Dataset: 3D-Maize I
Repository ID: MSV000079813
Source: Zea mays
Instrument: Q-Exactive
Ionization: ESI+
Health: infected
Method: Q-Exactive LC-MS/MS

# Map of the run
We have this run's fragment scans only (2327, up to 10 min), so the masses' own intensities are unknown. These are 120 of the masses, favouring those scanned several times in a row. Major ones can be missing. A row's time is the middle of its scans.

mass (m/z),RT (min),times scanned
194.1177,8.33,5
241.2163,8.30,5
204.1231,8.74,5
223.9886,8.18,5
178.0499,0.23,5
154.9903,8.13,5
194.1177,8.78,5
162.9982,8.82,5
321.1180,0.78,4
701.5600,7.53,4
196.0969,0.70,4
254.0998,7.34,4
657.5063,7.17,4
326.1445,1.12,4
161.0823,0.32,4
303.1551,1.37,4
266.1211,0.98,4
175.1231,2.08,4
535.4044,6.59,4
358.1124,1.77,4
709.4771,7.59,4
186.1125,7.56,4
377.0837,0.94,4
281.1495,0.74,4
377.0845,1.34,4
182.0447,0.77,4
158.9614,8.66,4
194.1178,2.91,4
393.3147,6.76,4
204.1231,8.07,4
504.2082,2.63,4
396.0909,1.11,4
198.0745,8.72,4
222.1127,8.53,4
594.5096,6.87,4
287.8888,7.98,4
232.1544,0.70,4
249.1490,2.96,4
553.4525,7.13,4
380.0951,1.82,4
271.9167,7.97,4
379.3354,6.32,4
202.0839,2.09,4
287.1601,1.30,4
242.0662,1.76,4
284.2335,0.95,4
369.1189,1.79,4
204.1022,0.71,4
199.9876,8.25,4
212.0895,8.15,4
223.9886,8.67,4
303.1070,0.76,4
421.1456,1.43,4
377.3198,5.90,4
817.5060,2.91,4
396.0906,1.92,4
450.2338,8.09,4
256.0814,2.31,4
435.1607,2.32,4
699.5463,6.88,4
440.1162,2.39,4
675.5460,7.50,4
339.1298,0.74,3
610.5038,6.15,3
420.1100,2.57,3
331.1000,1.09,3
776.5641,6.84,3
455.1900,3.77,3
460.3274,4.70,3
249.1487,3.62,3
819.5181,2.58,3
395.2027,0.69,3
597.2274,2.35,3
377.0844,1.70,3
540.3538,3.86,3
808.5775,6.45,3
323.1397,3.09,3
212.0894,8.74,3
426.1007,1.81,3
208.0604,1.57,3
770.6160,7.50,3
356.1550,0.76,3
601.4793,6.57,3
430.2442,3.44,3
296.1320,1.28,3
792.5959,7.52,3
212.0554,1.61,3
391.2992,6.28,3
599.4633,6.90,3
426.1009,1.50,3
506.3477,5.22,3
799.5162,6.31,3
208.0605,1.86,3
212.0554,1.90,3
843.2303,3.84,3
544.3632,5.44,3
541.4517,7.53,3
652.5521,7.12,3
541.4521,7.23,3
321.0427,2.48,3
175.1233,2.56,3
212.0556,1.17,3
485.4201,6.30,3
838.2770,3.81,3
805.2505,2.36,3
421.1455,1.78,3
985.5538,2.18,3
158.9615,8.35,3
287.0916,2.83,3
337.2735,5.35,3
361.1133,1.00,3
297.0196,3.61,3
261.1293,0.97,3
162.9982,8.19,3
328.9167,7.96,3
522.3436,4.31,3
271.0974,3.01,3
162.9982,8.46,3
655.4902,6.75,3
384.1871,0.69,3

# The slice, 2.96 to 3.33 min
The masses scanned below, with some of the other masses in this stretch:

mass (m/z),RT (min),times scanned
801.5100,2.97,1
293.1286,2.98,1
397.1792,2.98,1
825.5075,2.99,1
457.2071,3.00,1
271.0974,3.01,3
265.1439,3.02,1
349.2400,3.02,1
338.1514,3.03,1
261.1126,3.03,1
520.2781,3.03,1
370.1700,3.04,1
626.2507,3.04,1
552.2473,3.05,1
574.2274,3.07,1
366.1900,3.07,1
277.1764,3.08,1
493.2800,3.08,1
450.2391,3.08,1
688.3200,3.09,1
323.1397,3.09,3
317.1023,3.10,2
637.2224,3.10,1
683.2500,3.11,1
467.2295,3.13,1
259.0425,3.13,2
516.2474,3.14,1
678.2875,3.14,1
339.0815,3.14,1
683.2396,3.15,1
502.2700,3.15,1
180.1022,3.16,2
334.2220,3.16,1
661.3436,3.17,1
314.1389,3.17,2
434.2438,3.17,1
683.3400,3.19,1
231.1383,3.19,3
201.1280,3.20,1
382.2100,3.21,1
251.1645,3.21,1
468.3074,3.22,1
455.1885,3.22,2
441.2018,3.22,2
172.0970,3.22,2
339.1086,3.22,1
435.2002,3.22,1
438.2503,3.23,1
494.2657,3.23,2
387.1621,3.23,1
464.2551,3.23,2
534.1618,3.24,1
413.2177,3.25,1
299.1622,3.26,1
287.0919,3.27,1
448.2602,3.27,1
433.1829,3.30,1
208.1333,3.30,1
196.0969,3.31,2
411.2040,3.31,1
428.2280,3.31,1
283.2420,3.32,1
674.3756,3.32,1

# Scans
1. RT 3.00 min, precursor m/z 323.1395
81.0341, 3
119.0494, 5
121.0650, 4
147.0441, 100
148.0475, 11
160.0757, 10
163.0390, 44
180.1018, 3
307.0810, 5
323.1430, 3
N-(p-Coumaroyl) serotonin, O=C(C=Cc1ccc(O)cc1)NCCc1c[nH]c2ccc(O)cc12; C19H18N2O3, [M+H]+. No standard was run.
Candidates for C19H18N2O3 [M+H]+, with the chance of each: N-(p-Coumaroyl) serotonin, O=C(C=Cc1ccc(O)cc1)NCCc1c[nH]c2ccc(O)cc12 (91%); none of these (9%)
Peak assignments: 119.0494 = C8H7O+ (piece *C=Cc1ccc(O)cc1); 147.0441 = C9H7O2+ coumaroyl acylium; 160.0757 = C10H10NO+ (piece *CCc1c[nH]c2ccc(O)cc12); 163.0390 = C9H7O3+; 323.1430 = precursor

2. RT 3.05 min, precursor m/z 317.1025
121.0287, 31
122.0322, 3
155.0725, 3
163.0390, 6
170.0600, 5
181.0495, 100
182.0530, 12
Ion C17H17O6+, likely [M+H]+ of C17H16O6; structure open.
Candidates for C17H16O6 [M+H]+, with the chance of each: COc1cc(O)c(C(=O)CC(=O)c2ccc(O)cc2)c(OC)c1 (12%); none of these (88%)
Peak assignments: 121.0287 = C7H5O2+; 163.0390 = C9H7O3+; 181.0495 = C9H9O4+

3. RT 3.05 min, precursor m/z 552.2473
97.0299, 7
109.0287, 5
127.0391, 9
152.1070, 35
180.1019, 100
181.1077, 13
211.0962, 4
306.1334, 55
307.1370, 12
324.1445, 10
Fragments with one fitting formula: 127.0391 C6H7O3+, 109.0287 C6H5O2+.

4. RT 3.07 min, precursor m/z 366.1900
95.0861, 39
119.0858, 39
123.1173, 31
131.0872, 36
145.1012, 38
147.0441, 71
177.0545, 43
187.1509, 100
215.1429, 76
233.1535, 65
Fragments with one fitting formula: 145.1012 C11H13+, 123.1173 C9H15+, 119.0858 C9H11+, 95.0861 C7H11+.

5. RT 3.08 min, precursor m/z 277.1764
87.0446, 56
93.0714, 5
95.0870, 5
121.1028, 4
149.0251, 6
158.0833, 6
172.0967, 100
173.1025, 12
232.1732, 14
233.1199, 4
Best ion formula, uncertain: C12H25N2O5+. A better scan would help confirm this.
Peak assignments: 87.0446 = C4H7O2+; 172.0967 = C8H14NO3+

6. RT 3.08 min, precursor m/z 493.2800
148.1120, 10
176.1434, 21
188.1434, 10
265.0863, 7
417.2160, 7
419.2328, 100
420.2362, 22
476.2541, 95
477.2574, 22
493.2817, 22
Ion C28H37N4O4+, likely [M+H]+ of C28H36N4O4; structure open. A better scan would help confirm this.
Candidates for C28H36N4O4 [M+H]+, with the chance of each: O=C1C2c3cc(ccc3OC2c2ccc(O)cc2)C2CC(O)=NCCCN1CCCCNCCCN2 (28%); O=C1CC2NCCCNCCCCN(CCCN1)C(=O)C=Cc1ccc(O)c(c1)Oc1ccc2cc1 (8%); O=C1CC2NCCCNCCCCN(CCCN1)C(=O)C1c3c(cccc32)OC1c1ccc(O)cc1 (4%); none of these (60%)
Peak assignments: 148.1120 = C10H14N+; 176.1434 = C12H18N+; 188.1434 = C13H18N+; 265.0863 = C17H13O3+; 419.2328 = C26H31N2O3+ (C2H6N2O lost); 476.2541 = C28H34N3O4+ (NH3 lost); 493.2817 = precursor

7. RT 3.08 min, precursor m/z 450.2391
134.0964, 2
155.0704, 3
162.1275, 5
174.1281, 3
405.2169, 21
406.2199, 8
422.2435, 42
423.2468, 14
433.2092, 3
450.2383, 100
Ion C26H32N3O4+, likely [M+H]+ of C26H31N3O4; structure open. Likely class: Carboxylic acids and derivatives.
Peak assignments: 134.0964 = C9H12N+; 155.0704 = C8H11O3+; 162.1275 = C11H16N+; 174.1281 = C12H16N+; 405.2169 = C25H29N2O3+ (CH3NO lost); 422.2435 = C25H32N3O3+ (CO lost); 450.2383 = precursor

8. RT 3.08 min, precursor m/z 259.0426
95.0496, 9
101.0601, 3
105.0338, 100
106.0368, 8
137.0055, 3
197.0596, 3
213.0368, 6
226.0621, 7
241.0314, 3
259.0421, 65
Best ion formula, uncertain: C14H11O3S+.
Peak assignments: 95.0496 = C6H7O+; 105.0338 = C7H5O+; 213.0368 = C13H9OS+ (CH2O2 lost); 259.0421 = precursor

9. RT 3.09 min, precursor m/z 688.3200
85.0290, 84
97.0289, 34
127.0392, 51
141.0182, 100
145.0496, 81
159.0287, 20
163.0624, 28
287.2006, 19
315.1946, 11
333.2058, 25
Best ion formula, uncertain: C32H50NO15+.
Peak assignments: 85.0290 = C4H5O2+; 97.0289 = C5H5O2+; 127.0392 = C6H7O3+; 141.0182 = C6H5O4+; 145.0496 = C6H9O4+; 159.0287 = C6H7O5+; 163.0624 = C9H9NO2+•; 287.2006 = C19H27O2+; 333.2058 = C20H29O4+

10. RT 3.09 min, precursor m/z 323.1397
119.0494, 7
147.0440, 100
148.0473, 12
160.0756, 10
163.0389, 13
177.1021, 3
N-(p-Coumaroyl) serotonin, O=C(C=Cc1ccc(O)cc1)NCCc1c[nH]c2ccc(O)cc12; C19H18N2O3, [M+H]+. No standard was run.
Candidates for C19H18N2O3 [M+H]+, with the chance of each: N-(p-Coumaroyl) serotonin, O=C(C=Cc1ccc(O)cc1)NCCc1c[nH]c2ccc(O)cc12 (94%); none of these (6%)
Peak assignments: 119.0494 = C8H7O+ (piece *C=Cc1ccc(O)cc1); 147.0440 = C9H7O2+ coumaroyl acylium; 160.0756 = C10H10NO+ (piece *CCc1c[nH]c2ccc(O)cc12); 163.0389 = C9H7O3+

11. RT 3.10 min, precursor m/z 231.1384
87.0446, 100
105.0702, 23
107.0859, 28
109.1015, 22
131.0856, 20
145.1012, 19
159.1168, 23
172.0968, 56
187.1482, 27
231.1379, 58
Ion formula C15H19O2+; adduct and structure open.
Candidates, with the chance of each: Dehydrocostus lactone, C=C1C(=O)OC2C1CCC(=C)C1CCC(=C)C12 as [M+H]+ (8%); Atractylenolide III, C=C1CCCC2(C)CC3(O)OC(=O)C(C)=C3CC12 as [M+H-H2O]+ (4%); C=C1C(=O)OC2C1CCC1(C)C3CC3C(=C)C21 as [M+H]+ (3%); none of these (85%)
Peak assignments: 87.0446 = C4H7O2+; 105.0702 = C8H9+; 107.0859 = C8H11+; 109.1015 = C8H13+; 131.0856 = C10H11+; 145.1012 = C11H13+ (C4H6O2 lost); 159.1168 = C12H15+ (C3H4O2 lost); 187.1482 = C14H19+ (CO2 lost); 231.1379 = precursor

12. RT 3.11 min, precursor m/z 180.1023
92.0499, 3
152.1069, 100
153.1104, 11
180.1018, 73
[M+H]+ of C10H13NO2; best candidate, uncertain: fusaric acid, CCCCc1ccc(C(=O)O)nc1.
Candidates for C10H13NO2 [M+H]+, with the chance of each: fusaric acid, CCCCc1ccc(C(=O)O)nc1 (57%); none of these (43%)
Peak assignments: 152.1069 = C9H14NO+ (CO lost); 180.1018 = precursor

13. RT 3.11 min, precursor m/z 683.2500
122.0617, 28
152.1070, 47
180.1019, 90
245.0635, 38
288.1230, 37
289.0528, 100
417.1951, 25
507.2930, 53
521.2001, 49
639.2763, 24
Best ion formula, uncertain: C30H44NaO16+. A better scan would help confirm this.

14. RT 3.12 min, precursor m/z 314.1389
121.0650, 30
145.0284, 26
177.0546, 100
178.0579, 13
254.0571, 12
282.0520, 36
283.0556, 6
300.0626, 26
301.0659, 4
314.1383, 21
Ion formula C18H20NO4+; adduct and structure open.
Peak assignments: 121.0650 = C8H9O+; 145.0284 = C9H5O2+; 177.0546 = C10H9O3+; 254.0571 = C15H10O4+•; 314.1383 = precursor

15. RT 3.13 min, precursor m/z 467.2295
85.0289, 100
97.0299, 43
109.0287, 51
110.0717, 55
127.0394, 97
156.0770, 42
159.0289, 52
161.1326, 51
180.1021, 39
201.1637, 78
Ion formula C24H35O9+; adduct and structure open.
Peak assignments: 85.0289 = C4H5O2+; 109.0287 = C6H5O2+; 127.0394 = C6H7O3+; 159.0289 = C6H7O5+; 161.1326 = C12H17+; 201.1637 = C15H21+

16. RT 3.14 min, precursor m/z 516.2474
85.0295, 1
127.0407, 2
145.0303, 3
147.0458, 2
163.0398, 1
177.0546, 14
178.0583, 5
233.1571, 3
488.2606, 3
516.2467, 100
[M+Na]+ of C28H35N3O5; best candidate, uncertain: Paraherquamide, CN1C(=O)C23CC4C1(CN2CCC3(C)O)CC1(C(O)=Nc2c1ccc1c2OC=CC(C)(C)O1)C4(C)C. Likely class: Azaspirodecane derivatives. Another ion of the same compound would help confirm this.
Peak assignments: 85.0295 = C4H5O2+; 163.0398 = C9H7O3+; 177.0546 = C10H9O3+; 516.2467 = precursor

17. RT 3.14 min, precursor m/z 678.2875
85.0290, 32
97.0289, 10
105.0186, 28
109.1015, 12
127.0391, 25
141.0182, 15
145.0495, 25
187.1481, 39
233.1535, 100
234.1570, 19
Fragments with one fitting formula: 127.0391 C6H7O3+, 109.1015 C8H13+, 105.0186 C3H5O4+, 97.0289 C5H5O2+, 85.0290 C4H5O2+.

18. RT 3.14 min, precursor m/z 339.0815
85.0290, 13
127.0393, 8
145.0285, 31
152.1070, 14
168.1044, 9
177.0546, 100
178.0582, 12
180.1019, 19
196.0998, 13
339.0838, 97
Fragments with one fitting formula: 127.0393 C6H7O3+, 85.0290 C4H5O2+.

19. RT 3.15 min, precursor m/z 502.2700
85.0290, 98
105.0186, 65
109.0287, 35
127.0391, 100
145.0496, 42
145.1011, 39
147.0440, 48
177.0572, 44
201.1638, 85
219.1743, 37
Fragments with one fitting formula: 145.1011 C11H13+, 127.0391 C6H7O3+, 109.0287 C6H5O2+, 105.0186 C3H5O4+, 85.0290 C4H5O2+.

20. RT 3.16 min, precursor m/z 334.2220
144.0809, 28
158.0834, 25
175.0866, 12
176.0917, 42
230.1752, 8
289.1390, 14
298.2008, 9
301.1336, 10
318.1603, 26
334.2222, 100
Best ion formula, uncertain: C16H32NO6+. A better scan would help confirm this.

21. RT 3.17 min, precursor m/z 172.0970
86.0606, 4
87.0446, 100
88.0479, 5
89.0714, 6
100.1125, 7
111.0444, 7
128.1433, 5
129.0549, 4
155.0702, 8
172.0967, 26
Ion formula C8H14NO3+; adduct and structure open.
Peak assignments: 86.0606 = C4H8NO+ (C4H6O2 lost); 87.0446 = C4H7O2+ (C4H7NO lost); 100.1125 = C6H14N+ (C2O3 lost); 111.0444 = C6H7O2+ (C2H7NO lost); 129.0549 = C6H9O3+ (C2H5N lost); 155.0702 = C8H11O3+ (NH3 lost); 172.0967 = precursor

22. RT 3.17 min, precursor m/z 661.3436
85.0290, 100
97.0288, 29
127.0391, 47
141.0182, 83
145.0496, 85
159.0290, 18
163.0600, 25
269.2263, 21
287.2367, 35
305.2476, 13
Ranked ion formulas (unconfirmed): C32H53O14+, score 0.79. Under C32H53O14+: peaks explained: 305.2476 C20H33O2+, 287.2367 C20H31O+, 269.2263 C20H29+, 163.0600 C6H11O5+, 159.0290 C6H7O5+, 145.0496 C6H9O4+, 141.0182 C6H5O4+, 127.0391 C6H7O3+, 97.0288 C5H5O2+, 85.0290 C4H5O2+.

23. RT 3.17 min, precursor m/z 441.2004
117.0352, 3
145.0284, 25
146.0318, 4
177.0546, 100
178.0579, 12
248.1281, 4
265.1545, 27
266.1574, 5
[M+H]+ of Diferuloyl putrescine (C24H28N2O6); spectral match. COc1cc(C=CC(=O)NCCCCNC(=O)C=Cc2ccc(O)c(OC)c2)ccc1O.
Peak assignments: 145.0284 = C9H5O2+; 177.0546 = C10H9O3+ feruloyl acylium; 248.1281 = C14H18NO3+ (piece *CCCCNC(=O)C=Cc1ccc(O)c(OC)c1); 265.1545 = C14H21N2O3+ (piece *NCCCCNC(=O)C=Cc1ccc(O)c(OC)c1)

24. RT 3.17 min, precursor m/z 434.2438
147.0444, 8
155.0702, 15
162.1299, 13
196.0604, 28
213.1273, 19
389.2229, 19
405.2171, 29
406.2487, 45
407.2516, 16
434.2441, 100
Ion formula C26H32N3O3+; adduct and structure open.
Peak assignments: 147.0444 = C9H7O2+; 155.0702 = C8H11O3+; 213.1273 = C15H17O+; 389.2229 = C25H29N2O2+ (CH3NO lost); 405.2171 = C25H29N2O3+ (CH3N lost); 406.2487 = C25H32N3O2+ (CO lost); 434.2441 = precursor

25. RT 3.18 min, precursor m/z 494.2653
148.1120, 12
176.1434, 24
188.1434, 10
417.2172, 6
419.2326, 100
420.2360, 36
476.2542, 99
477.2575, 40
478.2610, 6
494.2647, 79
Paraherquamide, C28H35N3O5, [M+H]+, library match (level 2). SMILES CN1C(=O)C23CC4C1(CN2CCC3(C)O)CC1(C(=O)Nc2c1ccc1c2OC=CC(C)(C)O1)C4(C)C.
Peak assignments: 148.1120 = C10H14N+; 176.1434 = C12H18N+; 188.1434 = C13H18N+; 417.2172 = C26H29N2O3+ (C2H7NO2 lost); 419.2326 = C26H31N2O3+ (C2H5NO2 lost); 476.2542 = C28H34N3O4+ (H2O lost); 494.2647 = precursor

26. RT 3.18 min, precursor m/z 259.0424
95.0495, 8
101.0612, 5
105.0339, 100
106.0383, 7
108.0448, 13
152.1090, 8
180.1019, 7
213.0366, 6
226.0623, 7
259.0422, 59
Ranked ion formulas (unconfirmed): C14H11O3S+, score 0.54. Top candidate: [M+H]+ of C14H10O3S. Under C14H11O3S+: assigned ions: 213.0366 C13H9OS+, 105.0339 C7H5O+, 95.0495 C6H7O+.

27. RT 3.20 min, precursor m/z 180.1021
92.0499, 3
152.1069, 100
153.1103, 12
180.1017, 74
[M+H]+ of C10H13NO2; best candidate, uncertain: fusaric acid, CCCCc1ccc(C(=O)O)nc1. Likely class: Pyridines and derivatives.
Candidates for C10H13NO2 [M+H]+, with the chance of each: fusaric acid, CCCCc1ccc(C(=O)O)nc1 (57%); none of these (43%)
Peak assignments: 152.1069 = C9H14NO+ (CO lost); 180.1017 = precursor

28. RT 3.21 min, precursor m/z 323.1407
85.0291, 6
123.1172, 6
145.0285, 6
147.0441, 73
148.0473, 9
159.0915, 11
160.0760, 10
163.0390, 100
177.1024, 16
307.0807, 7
Best ion formula, uncertain: C19H19N2O3+.
Candidates for C19H18N2O3 [M+H]+, with the chance of each: N-(p-Coumaroyl) serotonin, O=C(C=Cc1ccc(O)cc1)NCCc1c[nH]c2ccc(O)cc12 (14%); O=C(C=Cc1ccc(O)c(O)c1)NCCc1c[nH]c2ccccc12 (6%); none of these (80%)
Peak assignments: 85.0291 = C4H5O2+; 145.0285 = C9H5O2+; 147.0441 = C9H7O2+; 159.0915 = C10H11N2+; 160.0760 = C10H10NO+; 163.0390 = C9H7O3+; 177.1024 = C10H13N2O+

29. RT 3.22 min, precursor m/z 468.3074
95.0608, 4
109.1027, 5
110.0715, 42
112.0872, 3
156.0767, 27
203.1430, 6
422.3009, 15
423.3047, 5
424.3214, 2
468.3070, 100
Ion C24H42N3O6+, likely [M+H]+ of C24H41N3O6; structure open.
Peak assignments: 95.0608 = C5H7N2+; 110.0715 = C5H8N3+; 112.0872 = C5H10N3+; 156.0767 = C6H10N3O2+; 203.1430 = C14H19O+; 422.3009 = C23H40N3O4+ (CH2O2 lost); 468.3070 = precursor

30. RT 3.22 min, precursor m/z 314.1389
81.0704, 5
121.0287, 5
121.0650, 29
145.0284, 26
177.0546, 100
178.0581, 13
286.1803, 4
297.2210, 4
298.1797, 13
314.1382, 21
C18H19NO4, [M+H]+: feruloyltyramine or an isomer (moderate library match). COc1cc(C=CC(O)=NCCc2ccc(O)cc2)ccc1O.
Peak assignments: 121.0650 = C8H9O+; 145.0284 = C9H5O2+; 177.0546 = C10H9O3+; 314.1382 = precursor

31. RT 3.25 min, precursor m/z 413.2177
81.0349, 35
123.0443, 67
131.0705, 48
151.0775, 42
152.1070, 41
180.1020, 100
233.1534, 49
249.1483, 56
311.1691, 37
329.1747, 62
Best ion formula, uncertain: C21H33O8+. Another ion of the same compound would help confirm this.

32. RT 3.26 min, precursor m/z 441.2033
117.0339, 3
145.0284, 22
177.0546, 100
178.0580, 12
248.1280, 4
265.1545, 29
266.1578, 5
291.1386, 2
Putatively Diferuloyl putrescine (C24H28N2O6, [M+H]+): COc1cc(C=CC(=O)NCCCCNC(=O)C=Cc2ccc(O)c(OC)c2)ccc1O Isomers are not excluded.
Peak assignments: 117.0339 = C8H5O+; 145.0284 = C9H5O2+; 177.0546 = C10H9O3+ feruloyl acylium; 248.1280 = C14H18NO3+ (piece *CCCCNC(=O)C=Cc1ccc(O)c(OC)c1); 265.1545 = C14H21N2O3+ (piece *NCCCCNC(=O)C=Cc1ccc(O)c(OC)c1); 291.1386 = C20H19O2+

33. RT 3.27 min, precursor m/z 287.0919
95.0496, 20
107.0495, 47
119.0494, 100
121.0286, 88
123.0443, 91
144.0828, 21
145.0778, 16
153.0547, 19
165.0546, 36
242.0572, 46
Ion C16H15O5+, likely [M+H]+ of C16H14O5; structure open.
Peak assignments: 95.0496 = C6H7O+; 107.0495 = C7H7O+; 119.0494 = C8H7O+; 121.0286 = C7H5O2+; 123.0443 = C7H7O2+; 153.0547 = C8H9O3+; 165.0546 = C9H9O3+; 242.0572 = C14H10O4+•

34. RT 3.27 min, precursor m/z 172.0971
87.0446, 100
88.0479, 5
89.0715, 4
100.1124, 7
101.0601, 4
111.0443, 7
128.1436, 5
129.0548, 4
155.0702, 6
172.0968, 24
Ion formula C8H14NO3+; adduct and structure open.
Peak assignments: 87.0446 = C4H7O2+ (C4H7NO lost); 100.1124 = C6H14N+ (C2O3 lost); 111.0443 = C6H7O2+ (C2H7NO lost); 129.0548 = C6H9O3+ (C2H5N lost); 155.0702 = C8H11O3+ (NH3 lost); 172.0968 = precursor

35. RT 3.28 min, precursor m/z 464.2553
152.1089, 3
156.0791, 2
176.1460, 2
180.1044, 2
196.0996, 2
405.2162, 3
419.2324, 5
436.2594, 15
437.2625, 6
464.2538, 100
Ion C27H34N3O4+, likely [M+H]+ of C27H33N3O4; structure open.
Candidates for C27H33N3O4 [M+H]+, with the chance of each: Paraherquamide b, CN1C(=O)C23CCCN2CC12CC1(C(=O)Nc4c1ccc1c4OC=CC(C)(C)O1)C(C)(C)C2C3 (12%); Marcfortine B, CC1(C)C=COc2c(ccc3c2NC(=O)C32CC34CN5CCCCC5(CC3C2(C)C)C(=O)N4)O1 (9%); C=C1COc2ccc3c(c2OC1)NC(=O)C31CC23CN4CCCCC4(CC2C1(C)C)C(=O)N3C (4%); none of these (75%)
Peak assignments: 196.0996 = C13H12N2+•; 419.2324 = C26H31N2O3+ (CH3NO lost); 436.2594 = C26H34N3O3+ (CO lost); 464.2538 = precursor

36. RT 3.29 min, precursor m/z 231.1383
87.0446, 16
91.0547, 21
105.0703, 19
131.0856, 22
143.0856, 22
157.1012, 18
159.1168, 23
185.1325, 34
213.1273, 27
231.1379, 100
Ion formula C15H19O2+; adduct and structure open.
Peak assignments: 87.0446 = C4H7O2+; 91.0547 = C7H7+; 105.0703 = C8H9+; 131.0856 = C10H11+; 143.0856 = C11H11+ (C4H8O2 lost); 157.1012 = C12H13+ (C3H6O2 lost); 159.1168 = C12H15+ (C3H4O2 lost); 185.1325 = C14H17+ (CH2O2 lost); 213.1273 = C15H17O+ (H2O lost); 231.1379 = precursor

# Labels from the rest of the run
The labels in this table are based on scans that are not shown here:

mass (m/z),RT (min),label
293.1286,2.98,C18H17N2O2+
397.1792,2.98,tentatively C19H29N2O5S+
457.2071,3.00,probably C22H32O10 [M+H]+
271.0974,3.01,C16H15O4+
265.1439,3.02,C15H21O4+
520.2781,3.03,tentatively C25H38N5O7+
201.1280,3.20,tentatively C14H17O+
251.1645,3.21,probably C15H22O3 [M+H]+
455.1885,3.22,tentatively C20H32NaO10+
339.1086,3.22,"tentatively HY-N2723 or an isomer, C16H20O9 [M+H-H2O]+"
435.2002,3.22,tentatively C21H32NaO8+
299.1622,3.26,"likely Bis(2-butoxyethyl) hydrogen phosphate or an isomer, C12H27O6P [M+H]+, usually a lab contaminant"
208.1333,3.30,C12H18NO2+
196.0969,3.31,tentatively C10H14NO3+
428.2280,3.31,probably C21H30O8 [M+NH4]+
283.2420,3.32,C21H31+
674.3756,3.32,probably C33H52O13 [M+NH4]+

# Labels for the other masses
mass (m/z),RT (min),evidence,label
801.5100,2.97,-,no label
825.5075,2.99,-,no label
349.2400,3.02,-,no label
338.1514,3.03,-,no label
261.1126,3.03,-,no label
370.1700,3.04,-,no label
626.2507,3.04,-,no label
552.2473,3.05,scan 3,no label
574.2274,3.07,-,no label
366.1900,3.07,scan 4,no label
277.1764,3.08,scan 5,tentatively C12H25N2O5+
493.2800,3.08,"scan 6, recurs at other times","probably C28H36N4O4 [M+H]+ (perhaps background, or a peak's tail)"
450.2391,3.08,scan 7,probably C26H31N3O4 [M+H]+
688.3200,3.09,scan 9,tentatively C32H50NO15+
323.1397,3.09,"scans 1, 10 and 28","N-(p-Coumaroyl) serotonin, C19H18N2O3 [M+H]+"
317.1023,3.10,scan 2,probably C17H16O6 [M+H]+
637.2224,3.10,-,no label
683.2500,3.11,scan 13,tentatively C30H44NaO16+
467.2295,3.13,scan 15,C24H35O9+
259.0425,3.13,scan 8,tentatively C14H11O3S+
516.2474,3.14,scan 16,"tentatively Paraherquamide, C28H35N3O5 [M+Na]+"
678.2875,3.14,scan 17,no label
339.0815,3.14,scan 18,no label
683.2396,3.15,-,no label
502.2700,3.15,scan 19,no label
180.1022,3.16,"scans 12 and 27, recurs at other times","tentatively fusaric acid, C10H13NO2 [M+H]+ (perhaps background, or a peak's tail)"
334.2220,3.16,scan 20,tentatively C16H32NO6+
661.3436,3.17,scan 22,no label
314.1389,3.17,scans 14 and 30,"tentatively feruloyltyramine or an isomer, C18H19NO4 [M+H]+"
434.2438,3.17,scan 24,C26H32N3O3+
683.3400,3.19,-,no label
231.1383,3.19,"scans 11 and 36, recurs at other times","C15H19O2+ (perhaps background, or a peak's tail)"
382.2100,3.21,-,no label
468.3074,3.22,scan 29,probably C24H41N3O6 [M+H]+
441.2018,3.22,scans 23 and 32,"putatively Diferuloyl putrescine, C24H28N2O6 [M+H]+"
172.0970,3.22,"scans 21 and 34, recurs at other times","C8H14NO3+ (perhaps background, or a peak's tail)"
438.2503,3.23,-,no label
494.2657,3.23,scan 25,"putatively Paraherquamide, C28H35N3O5 [M+H]+"
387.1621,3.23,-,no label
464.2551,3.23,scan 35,probably C27H33N3O4 [M+H]+
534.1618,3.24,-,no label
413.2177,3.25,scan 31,tentatively C21H33O8+
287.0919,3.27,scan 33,probably C16H14O5 [M+H]+
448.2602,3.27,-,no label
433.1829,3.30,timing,probably [M+Na]+ of the molecule that gives 428.2280 (C21H30O8)
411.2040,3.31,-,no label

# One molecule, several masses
- At 3.31 min, 2 masses probably come from one molecule, C21H30O8: 428.2280 [M+NH4]+ and 433.1829 [M+Na]+.